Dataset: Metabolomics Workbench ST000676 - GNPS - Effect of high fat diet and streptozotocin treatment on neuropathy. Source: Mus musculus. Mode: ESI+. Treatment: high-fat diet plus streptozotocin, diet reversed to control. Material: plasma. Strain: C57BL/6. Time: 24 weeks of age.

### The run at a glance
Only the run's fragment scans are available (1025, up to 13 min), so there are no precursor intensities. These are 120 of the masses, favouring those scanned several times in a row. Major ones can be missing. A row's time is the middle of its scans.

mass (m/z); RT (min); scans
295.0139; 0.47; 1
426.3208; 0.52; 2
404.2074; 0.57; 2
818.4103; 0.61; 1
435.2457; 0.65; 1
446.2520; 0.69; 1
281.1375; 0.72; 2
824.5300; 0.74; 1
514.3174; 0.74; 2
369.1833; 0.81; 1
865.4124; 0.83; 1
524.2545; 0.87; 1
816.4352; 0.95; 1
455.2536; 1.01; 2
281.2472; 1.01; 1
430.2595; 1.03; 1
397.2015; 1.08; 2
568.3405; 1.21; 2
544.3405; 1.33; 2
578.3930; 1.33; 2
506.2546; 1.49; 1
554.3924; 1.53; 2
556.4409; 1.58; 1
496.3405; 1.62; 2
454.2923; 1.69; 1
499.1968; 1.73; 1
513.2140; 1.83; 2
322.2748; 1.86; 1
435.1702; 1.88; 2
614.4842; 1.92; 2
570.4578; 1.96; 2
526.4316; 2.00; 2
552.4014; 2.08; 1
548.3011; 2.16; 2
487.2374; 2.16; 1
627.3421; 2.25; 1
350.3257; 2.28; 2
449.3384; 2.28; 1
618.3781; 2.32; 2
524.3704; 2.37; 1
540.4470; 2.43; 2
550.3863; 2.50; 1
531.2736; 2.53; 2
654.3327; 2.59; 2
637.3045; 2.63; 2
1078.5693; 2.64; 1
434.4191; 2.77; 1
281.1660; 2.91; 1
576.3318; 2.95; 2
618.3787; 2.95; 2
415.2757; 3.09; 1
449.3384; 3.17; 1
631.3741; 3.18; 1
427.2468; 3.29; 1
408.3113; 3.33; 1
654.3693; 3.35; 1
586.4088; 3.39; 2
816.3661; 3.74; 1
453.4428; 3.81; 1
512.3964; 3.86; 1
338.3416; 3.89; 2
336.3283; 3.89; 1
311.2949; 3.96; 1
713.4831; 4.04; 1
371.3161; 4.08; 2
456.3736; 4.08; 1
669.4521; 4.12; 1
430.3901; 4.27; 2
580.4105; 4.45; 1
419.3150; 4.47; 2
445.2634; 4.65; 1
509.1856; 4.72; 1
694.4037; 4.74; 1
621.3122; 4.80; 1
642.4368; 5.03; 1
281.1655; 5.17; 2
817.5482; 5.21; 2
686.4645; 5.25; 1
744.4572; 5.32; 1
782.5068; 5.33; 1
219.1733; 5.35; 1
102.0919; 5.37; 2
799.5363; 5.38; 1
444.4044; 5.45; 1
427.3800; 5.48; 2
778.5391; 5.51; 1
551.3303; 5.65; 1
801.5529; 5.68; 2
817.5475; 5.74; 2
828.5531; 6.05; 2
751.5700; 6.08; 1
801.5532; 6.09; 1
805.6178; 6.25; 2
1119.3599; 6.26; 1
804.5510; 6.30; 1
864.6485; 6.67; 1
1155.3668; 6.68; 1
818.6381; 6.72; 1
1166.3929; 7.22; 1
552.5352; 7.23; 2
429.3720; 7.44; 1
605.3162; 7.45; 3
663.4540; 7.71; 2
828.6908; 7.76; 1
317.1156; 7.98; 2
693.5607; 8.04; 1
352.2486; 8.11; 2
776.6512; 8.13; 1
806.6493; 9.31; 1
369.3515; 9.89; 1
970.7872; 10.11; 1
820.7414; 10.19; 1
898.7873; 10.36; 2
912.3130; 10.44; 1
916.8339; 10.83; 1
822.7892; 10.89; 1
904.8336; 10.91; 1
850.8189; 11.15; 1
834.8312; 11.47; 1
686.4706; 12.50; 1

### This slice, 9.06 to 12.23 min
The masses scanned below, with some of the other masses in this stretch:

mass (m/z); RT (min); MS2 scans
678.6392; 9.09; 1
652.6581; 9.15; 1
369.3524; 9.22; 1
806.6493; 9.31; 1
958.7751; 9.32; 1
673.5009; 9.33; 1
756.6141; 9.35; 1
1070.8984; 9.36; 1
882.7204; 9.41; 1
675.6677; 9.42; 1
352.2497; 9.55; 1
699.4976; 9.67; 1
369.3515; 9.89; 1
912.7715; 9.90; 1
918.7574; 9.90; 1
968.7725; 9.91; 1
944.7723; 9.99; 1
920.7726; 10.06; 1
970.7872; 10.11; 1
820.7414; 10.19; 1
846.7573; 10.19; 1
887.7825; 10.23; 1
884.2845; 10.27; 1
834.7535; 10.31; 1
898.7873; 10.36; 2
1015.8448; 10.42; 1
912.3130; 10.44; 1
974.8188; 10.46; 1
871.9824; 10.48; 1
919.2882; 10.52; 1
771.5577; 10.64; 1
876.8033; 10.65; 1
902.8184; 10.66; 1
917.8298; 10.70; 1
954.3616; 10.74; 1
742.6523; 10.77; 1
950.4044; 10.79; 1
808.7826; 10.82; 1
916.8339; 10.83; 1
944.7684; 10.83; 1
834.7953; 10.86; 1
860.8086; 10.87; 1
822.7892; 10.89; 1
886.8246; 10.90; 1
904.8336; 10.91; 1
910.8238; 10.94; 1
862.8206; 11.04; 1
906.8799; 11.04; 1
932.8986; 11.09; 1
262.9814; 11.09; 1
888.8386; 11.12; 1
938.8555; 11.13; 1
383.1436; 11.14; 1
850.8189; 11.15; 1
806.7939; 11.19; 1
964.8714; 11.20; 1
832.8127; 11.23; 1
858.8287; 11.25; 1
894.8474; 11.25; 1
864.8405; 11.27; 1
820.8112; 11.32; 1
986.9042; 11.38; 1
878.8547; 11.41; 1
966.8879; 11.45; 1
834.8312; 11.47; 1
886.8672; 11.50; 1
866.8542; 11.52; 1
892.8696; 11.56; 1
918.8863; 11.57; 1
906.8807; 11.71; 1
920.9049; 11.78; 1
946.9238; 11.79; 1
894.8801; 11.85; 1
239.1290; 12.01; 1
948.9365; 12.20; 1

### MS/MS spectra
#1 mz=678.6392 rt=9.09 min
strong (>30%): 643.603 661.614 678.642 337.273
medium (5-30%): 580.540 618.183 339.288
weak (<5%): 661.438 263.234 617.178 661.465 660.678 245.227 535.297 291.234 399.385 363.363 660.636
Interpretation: Likely formula C43H80O4 ([M+NH4]+, ion C43H84NO4+).
Fragment ions:
  m/z 337.273 C21H37O3+
  m/z 339.288 C21H39O3+
  m/z 643.603 C43H79O3+ (H2O + NH3 lost)
  m/z 661.614 C43H81O4+ (NH3 lost)
  m/z 678.642 precursor

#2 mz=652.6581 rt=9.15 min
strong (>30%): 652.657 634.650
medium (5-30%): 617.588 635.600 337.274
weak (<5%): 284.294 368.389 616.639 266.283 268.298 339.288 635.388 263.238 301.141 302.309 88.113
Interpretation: A weak lead: Cer 42:0;O2, C42H85NO3, [M+H]+.
Fragment ions:
  m/z 284.294 C18H38NO+
  m/z 368.389 C24H50NO+
  m/z 616.639 C42H82NO+ (2 H2O lost)
  m/z 634.650 C42H84NO2+ (H2O lost)
  m/z 652.657 precursor

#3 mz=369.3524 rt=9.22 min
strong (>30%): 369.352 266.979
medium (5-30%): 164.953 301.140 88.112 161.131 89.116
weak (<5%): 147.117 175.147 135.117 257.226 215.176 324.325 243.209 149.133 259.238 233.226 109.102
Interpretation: Ion formula C27H45+; adduct and structure open.

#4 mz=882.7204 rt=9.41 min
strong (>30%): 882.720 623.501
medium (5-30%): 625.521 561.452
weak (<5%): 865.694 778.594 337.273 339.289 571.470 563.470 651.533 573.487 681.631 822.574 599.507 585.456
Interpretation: Likely formula C55H92O7 ([M+NH4]+, ion C55H96NO7+). Likely class: Glycerolipids.
Fragment ions:
  m/z 337.273 C21H37O3+
  m/z 561.452 C35H61O5+
  m/z 623.501 C41H67O4+
  m/z 625.521 C41H69O4+
  m/z 865.694 C55H93O7+ (NH3 lost)
  m/z 882.720 precursor

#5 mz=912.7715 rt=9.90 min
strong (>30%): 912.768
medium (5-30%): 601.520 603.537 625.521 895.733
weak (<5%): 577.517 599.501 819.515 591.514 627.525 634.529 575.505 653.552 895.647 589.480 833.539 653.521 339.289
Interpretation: Ion formula C57H102NO7+; adduct and structure open.
Fragment ions:
  m/z 339.289 C21H39O3+
  m/z 575.505 C37H67O4+
  m/z 577.517 C37H69O4+
  m/z 589.480 C37H65O5+
  m/z 591.514 C41H67O2+
  m/z 599.501 C39H67O4+
  m/z 601.520 C39H69O4+
  m/z 625.521 C41H69O4+
  m/z 653.552 C43H73O4+
  m/z 895.733 C57H99O7+ (NH3 lost)
  m/z 912.768 precursor

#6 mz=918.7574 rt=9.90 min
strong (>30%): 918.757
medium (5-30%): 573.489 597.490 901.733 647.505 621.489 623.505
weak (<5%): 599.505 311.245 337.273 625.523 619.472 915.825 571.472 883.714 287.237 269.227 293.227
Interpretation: Ion formula C59H100NO6+; adduct and structure open. Likely class: Glycerolipids.
Fragment ions:
  m/z 337.273 C21H37O3+
  m/z 571.472 C37H63O4+
  m/z 573.489 C37H65O4+
  m/z 619.472 C41H63O4+
  m/z 621.489 C41H65O4+
  m/z 623.505 C41H67O4+
  m/z 647.505 C43H67O4+
  m/z 883.714 C59H95O5+ (H2O + NH3 lost)
  m/z 918.757 precursor

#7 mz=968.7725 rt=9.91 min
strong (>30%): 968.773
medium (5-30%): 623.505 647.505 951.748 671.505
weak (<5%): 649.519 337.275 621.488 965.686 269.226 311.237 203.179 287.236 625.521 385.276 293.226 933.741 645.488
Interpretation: Ion formula C63H102NO6+; adduct and structure open. Likely class: Glycerolipids.
Fragment ions:
  m/z 203.179 C15H23+
  m/z 269.226 C20H29+
  m/z 287.236 C20H31O+
  m/z 311.237 C22H31O+
  m/z 337.275 C21H37O3+
  m/z 621.488 C41H65O4+
  m/z 649.519 C43H69O4+
  m/z 671.505 C45H67O4+
  m/z 951.748 C63H99O6+ (NH3 lost)
  m/z 968.773 precursor

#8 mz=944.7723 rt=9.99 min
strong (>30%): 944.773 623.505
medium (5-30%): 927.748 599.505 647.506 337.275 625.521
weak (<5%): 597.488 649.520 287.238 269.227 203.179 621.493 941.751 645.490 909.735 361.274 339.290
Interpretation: Ion formula C61H102NO6+; adduct and structure open.
Fragment ions:
  m/z 203.179 C15H23+
  m/z 269.227 C20H29+
  m/z 287.238 C20H31O+
  m/z 597.488 C39H65O4+
  m/z 645.490 C43H65O4+
  m/z 647.506 C43H67O4+
  m/z 649.520 C43H69O4+
  m/z 909.735 C61H97O5+ (H2O + NH3 lost)
  m/z 927.748 C61H99O6+ (NH3 lost)
  m/z 944.773 precursor

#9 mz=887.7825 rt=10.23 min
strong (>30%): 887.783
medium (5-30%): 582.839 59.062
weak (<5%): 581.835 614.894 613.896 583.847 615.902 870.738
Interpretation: Ion formula C55H103N2O6+; adduct and structure open. This ion alone may not settle the call.

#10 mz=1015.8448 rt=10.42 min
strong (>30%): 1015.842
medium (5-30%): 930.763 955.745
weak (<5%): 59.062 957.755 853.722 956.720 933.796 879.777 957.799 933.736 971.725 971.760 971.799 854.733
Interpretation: Ion formula probably C65H111N2O6+. This ion alone may not settle the call.
Fragment ions:
  m/z 879.777 C58H103O5+
  m/z 930.763 C64H100NO3+
  m/z 933.796 C60H105N2O5+ (C5H6O lost)
  m/z 957.799 C62H105N2O5+ (C3H6O lost)
  m/z 1015.842 precursor

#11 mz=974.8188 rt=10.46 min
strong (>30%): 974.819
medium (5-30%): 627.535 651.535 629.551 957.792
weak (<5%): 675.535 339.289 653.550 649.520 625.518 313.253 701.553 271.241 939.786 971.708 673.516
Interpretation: Level 3: TG 60:9 | C63H104O6 | [M+NH4]+.
Fragment ions:
  m/z 313.253 C22H33O+
  m/z 339.289 C21H39O3+
  m/z 625.518 C41H69O4+
  m/z 627.535 C41H71O4+
  m/z 629.551 C41H73O4+
  m/z 649.520 C43H69O4+
  m/z 651.535 C43H71O4+
  m/z 653.550 C43H73O4+
  m/z 675.535 C45H71O4+
  m/z 701.553 C47H73O4+
  m/z 957.792 C63H105O6+ (NH3 lost)
  m/z 974.819 precursor

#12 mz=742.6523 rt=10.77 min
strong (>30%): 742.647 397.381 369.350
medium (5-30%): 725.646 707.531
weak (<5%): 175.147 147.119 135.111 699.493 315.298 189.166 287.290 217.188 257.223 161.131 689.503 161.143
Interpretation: Level 3: CE 24:6 | C51H80O2 | [M+NH4]+.
Fragment ions:
  m/z 175.147 C13H19+
  m/z 369.350 C27H45+
  m/z 397.381 C29H49+
  m/z 725.646 C51H83NO+•
  m/z 742.647 precursor

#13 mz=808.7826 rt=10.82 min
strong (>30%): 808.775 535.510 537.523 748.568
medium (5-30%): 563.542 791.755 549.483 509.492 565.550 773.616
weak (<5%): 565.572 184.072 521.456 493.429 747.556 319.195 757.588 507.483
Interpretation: Likely formula C51H98O5 ([M+NH4]+, ion C51H102NO5+).
Fragment ions:
  m/z 509.492 C33H65O3+
  m/z 535.510 C35H67O3+
  m/z 537.523 C35H69O3+
  m/z 563.542 C37H71O3+
  m/z 808.775 precursor

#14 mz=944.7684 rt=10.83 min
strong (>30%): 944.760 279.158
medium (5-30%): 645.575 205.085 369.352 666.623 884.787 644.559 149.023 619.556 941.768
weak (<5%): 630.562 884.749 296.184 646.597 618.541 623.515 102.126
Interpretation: Ion formula probably C61H102NO6+.
Fragment ions:
  m/z 149.023 C8H5O3+
  m/z 205.085 C12H13O3+
  m/z 279.158 C16H23O4+
  m/z 296.184 C16H26NO4+
  m/z 369.352 C27H45+
  m/z 618.541 C39H72NO4+
  m/z 623.515 C45H67O+
  m/z 644.559 C41H74NO4+
  m/z 646.597 C38H80NO6+
  m/z 884.749 C59H98NO4+ (C2H4O2 lost)
  m/z 944.760 precursor

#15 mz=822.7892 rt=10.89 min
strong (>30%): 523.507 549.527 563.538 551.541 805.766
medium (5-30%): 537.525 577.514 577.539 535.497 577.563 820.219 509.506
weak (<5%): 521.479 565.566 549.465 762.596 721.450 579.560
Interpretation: Ion formula probably C52H104NO5+.
Fragment ions:
  m/z 523.507 C34H67O3+
  m/z 537.525 C35H69O3+
  m/z 551.541 C36H71O3+
  m/z 563.538 C37H71O3+
  m/z 805.766 C52H101O5+ (NH3 lost)

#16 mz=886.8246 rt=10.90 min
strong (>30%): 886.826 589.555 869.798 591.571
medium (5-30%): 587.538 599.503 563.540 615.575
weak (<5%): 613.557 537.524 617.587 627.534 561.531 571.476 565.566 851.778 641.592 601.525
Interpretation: Ion formula probably C57H108NO5+.
Fragment ions:
  m/z 537.524 C35H69O3+
  m/z 563.540 C37H71O3+
  m/z 587.538 C39H71O3+
  m/z 589.555 C39H73O3+
  m/z 591.571 C39H75O3+
  m/z 613.557 C41H73O3+
  m/z 617.587 C41H77O3+
  m/z 869.798 C57H105O5+ (NH3 lost)
  m/z 886.826 precursor

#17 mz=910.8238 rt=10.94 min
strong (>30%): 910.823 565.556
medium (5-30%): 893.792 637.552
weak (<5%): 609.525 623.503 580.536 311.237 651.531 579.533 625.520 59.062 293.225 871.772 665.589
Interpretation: Likely formula C59H104O5 ([M+NH4]+, ion C59H108NO5+).
Fragment ions:
  m/z 311.237 C22H31O+
  m/z 565.556 C37H73O3+
  m/z 609.525 C41H69O3+
  m/z 637.552 C43H73O3+
  m/z 893.792 C59H105O5+ (NH3 lost)
  m/z 910.823 precursor

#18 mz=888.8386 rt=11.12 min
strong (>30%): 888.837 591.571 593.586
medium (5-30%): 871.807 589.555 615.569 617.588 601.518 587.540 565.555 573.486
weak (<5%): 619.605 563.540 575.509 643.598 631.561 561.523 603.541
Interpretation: Ion formula probably C57H110NO5+.
Fragment ions:
  m/z 563.540 C37H71O3+
  m/z 565.555 C37H73O3+
  m/z 587.540 C39H71O3+
  m/z 589.555 C39H73O3+
  m/z 591.571 C39H75O3+
  m/z 593.586 C39H77O3+
  m/z 615.569 C41H75O3+
  m/z 617.588 C41H77O3+
  m/z 619.605 C41H79O3+
  m/z 871.807 C57H107O5+ (NH3 lost)
  m/z 888.837 precursor

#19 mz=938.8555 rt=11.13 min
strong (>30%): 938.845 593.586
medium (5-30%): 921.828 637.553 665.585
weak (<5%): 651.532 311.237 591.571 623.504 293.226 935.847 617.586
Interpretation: Likely formula C61H108O5 ([M+NH4]+, ion C61H112NO5+).
Fragment ions:
  m/z 311.237 C22H31O+
  m/z 591.571 C39H75O3+
  m/z 593.586 C39H77O3+
  m/z 637.553 C43H73O3+
  m/z 665.585 C45H77O3+
  m/z 921.828 C61H109O5+ (NH3 lost)
  m/z 938.845 precursor

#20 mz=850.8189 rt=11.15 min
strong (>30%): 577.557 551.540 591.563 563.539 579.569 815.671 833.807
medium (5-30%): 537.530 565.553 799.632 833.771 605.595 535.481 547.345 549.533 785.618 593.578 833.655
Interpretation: Ion formula probably C54H108NO5+.
Fragment ions:
  m/z 551.540 C36H71O3+
  m/z 563.539 C37H71O3+
  m/z 565.553 C37H73O3+
  m/z 577.557 C38H73O3+
  m/z 579.569 C38H75O3+

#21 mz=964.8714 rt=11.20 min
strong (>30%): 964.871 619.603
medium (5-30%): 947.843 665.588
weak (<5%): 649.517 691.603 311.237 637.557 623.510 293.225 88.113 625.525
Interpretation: Likely formula C63H110O5 ([M+NH4]+, ion C63H114NO5+).
Fragment ions:
  m/z 311.237 C22H31O+
  m/z 619.603 C41H79O3+
  m/z 665.588 C45H77O3+
  m/z 691.603 C47H79O3+
  m/z 947.843 C63H111O5+ (NH3 lost)
  m/z 964.871 precursor

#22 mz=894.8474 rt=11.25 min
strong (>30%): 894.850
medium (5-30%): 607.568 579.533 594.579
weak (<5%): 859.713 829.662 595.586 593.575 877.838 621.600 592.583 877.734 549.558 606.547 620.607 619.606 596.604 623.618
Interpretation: Ion formula C56H112NO6+; adduct and structure open.
Fragment ions:
  m/z 549.558 C37H73O2+
  m/z 579.533 C37H71O4+
  m/z 594.579 C38H76NO3+
  m/z 607.568 C39H75O4+
  m/z 894.850 precursor

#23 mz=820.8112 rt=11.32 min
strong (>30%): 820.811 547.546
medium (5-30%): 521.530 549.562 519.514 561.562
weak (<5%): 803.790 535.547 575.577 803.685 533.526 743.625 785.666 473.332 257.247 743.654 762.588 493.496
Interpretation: Ion formula C53H106NO4+; adduct and structure open. This ion alone may not settle the call.
Fragment ions:
  m/z 519.514 C35H67O2+
  m/z 521.530 C35H69O2+
  m/z 533.526 C36H69O2+
  m/z 535.547 C36H71O2+
  m/z 547.546 C37H71O2+
  m/z 549.562 C37H73O2+
  m/z 561.562 C38H73O2+
  m/z 575.577 C39H75O2+
  m/z 820.811 precursor

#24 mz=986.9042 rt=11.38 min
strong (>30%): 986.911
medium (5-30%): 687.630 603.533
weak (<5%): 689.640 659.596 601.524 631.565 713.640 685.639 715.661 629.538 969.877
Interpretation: Likely formula C63H116O6 ([M+NH4]+, ion C63H120NO6+).
Fragment ions:
  m/z 603.533 C39H71O4+
  m/z 631.565 C41H75O4+
  m/z 659.596 C43H79O4+
  m/z 687.630 C45H83O4+
  m/z 689.640 C45H85O4+
  m/z 713.640 C47H85O4+
  m/z 986.911 precursor

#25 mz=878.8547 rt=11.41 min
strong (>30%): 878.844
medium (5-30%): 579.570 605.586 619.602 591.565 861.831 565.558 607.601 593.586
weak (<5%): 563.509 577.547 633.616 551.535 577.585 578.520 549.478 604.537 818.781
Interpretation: Likely formula C56H108O5 ([M+NH4]+, ion C56H112NO5+). Likely class: Glycerolipids.
Fragment ions:
  m/z 565.558 C37H73O3+
  m/z 579.570 C38H75O3+
  m/z 593.586 C39H77O3+
  m/z 605.586 C40H77O3+
  m/z 607.601 C40H79O3+
  m/z 619.602 C41H79O3+
  m/z 633.616 C42H81O3+
  m/z 861.831 C56H109O5+ (NH3 lost)
  m/z 878.844 precursor

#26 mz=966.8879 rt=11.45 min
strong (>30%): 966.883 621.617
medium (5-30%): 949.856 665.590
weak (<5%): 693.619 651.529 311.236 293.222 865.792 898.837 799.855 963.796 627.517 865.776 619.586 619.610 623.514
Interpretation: Likely formula C63H112O5 ([M+NH4]+, ion C63H116NO5+).
Fragment ions:
  m/z 311.236 C22H31O+
  m/z 621.617 C41H81O3+
  m/z 665.590 C45H77O3+
  m/z 693.619 C47H81O3+
  m/z 949.856 C63H113O5+ (NH3 lost)
  m/z 966.883 precursor

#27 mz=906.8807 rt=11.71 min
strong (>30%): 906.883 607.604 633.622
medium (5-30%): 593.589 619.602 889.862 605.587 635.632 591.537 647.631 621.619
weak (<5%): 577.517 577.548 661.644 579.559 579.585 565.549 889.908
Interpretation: Ion formula probably C58H116NO5+.
Fragment ions:
  m/z 593.589 C39H77O3+
  m/z 605.587 C40H77O3+
  m/z 607.604 C40H79O3+
  m/z 619.602 C41H79O3+
  m/z 621.619 C41H81O3+
  m/z 635.632 C42H83O3+
  m/z 647.631 C43H83O3+
  m/z 889.862 C58H113O5+ (NH3 lost)
  m/z 906.883 precursor

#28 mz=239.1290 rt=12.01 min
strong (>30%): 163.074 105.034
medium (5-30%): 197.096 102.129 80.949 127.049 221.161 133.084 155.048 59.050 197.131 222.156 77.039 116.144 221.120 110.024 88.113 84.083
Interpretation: Ion formula probably C13H19O4+.

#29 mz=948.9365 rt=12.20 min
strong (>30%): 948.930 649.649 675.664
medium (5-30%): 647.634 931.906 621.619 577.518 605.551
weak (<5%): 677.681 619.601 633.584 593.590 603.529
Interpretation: Ion formula probably C61H122NO5+.
Fragment ions:
  m/z 619.601 C41H79O3+
  m/z 621.619 C41H81O3+
  m/z 647.634 C43H83O3+
  m/z 649.649 C43H85O3+
  m/z 675.664 C45H87O3+
  m/z 677.681 C45H89O3+
  m/z 931.906 C61H119O5+ (NH3 lost)
  m/z 948.930 precursor

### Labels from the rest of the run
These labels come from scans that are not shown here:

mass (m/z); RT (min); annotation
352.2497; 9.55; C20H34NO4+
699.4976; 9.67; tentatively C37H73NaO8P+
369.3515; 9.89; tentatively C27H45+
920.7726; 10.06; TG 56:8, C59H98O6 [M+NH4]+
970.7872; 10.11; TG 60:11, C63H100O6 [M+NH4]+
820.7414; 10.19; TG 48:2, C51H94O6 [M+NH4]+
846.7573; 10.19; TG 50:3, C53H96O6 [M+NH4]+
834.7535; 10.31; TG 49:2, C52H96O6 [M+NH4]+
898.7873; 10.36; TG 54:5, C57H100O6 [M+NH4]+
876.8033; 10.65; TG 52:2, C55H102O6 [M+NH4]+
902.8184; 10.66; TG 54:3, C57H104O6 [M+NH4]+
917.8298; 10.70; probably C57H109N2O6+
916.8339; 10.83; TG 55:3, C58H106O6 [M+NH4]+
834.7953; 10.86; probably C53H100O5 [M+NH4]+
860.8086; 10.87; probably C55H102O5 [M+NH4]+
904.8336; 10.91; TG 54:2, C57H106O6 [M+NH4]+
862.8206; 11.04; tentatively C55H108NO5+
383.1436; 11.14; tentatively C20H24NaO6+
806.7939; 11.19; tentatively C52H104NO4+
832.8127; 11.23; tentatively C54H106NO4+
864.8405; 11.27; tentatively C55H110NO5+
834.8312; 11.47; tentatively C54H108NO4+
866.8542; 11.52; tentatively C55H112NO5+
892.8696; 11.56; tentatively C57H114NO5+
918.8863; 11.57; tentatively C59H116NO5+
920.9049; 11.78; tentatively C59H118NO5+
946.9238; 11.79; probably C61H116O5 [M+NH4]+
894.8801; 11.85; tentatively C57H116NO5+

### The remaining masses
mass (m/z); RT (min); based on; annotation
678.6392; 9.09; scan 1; probably C43H80O4 [M+NH4]+
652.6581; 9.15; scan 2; tentatively Cer 42:0;O2, C42H85NO3 [M+H]+
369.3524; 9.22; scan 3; probably C27H45+
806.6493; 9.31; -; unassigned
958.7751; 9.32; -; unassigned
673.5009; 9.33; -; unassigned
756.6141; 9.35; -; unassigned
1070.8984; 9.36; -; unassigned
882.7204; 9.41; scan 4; probably C55H92O7 [M+NH4]+
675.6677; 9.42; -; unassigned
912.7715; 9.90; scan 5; C57H102NO7+
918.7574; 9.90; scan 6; C59H100NO6+
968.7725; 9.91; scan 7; C63H102NO6+
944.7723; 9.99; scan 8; C61H102NO6+
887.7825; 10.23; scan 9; probably C55H103N2O6+
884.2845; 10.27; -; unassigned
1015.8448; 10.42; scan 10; tentatively C65H111N2O6+
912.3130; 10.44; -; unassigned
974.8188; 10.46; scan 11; TG 60:9, C63H104O6 [M+NH4]+
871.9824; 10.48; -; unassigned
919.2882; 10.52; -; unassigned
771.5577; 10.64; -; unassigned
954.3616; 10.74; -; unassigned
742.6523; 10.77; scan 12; CE 24:6, C51H80O2 [M+NH4]+
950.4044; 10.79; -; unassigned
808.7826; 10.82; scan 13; probably C51H98O5 [M+NH4]+
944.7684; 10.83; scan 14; tentatively C61H102NO6+
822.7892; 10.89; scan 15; tentatively C52H104NO5+
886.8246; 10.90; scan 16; tentatively C57H108NO5+
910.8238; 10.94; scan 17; probably C59H104O5 [M+NH4]+
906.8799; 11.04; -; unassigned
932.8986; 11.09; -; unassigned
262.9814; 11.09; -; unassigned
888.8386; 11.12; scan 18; tentatively C57H110NO5+
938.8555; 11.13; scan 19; probably C61H108O5 [M+NH4]+
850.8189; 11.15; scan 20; tentatively C54H108NO5+
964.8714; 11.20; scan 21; probably C63H110O5 [M+NH4]+
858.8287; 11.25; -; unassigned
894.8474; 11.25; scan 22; C56H112NO6+
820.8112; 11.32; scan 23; probably C53H106NO4+
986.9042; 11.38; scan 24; probably C63H116O6 [M+NH4]+
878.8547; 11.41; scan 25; probably C56H108O5 [M+NH4]+
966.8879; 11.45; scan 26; probably C63H112O5 [M+NH4]+
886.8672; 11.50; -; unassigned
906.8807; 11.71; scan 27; tentatively C58H116NO5+
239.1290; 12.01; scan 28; tentatively C13H19O4+
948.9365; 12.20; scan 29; tentatively C61H122NO5+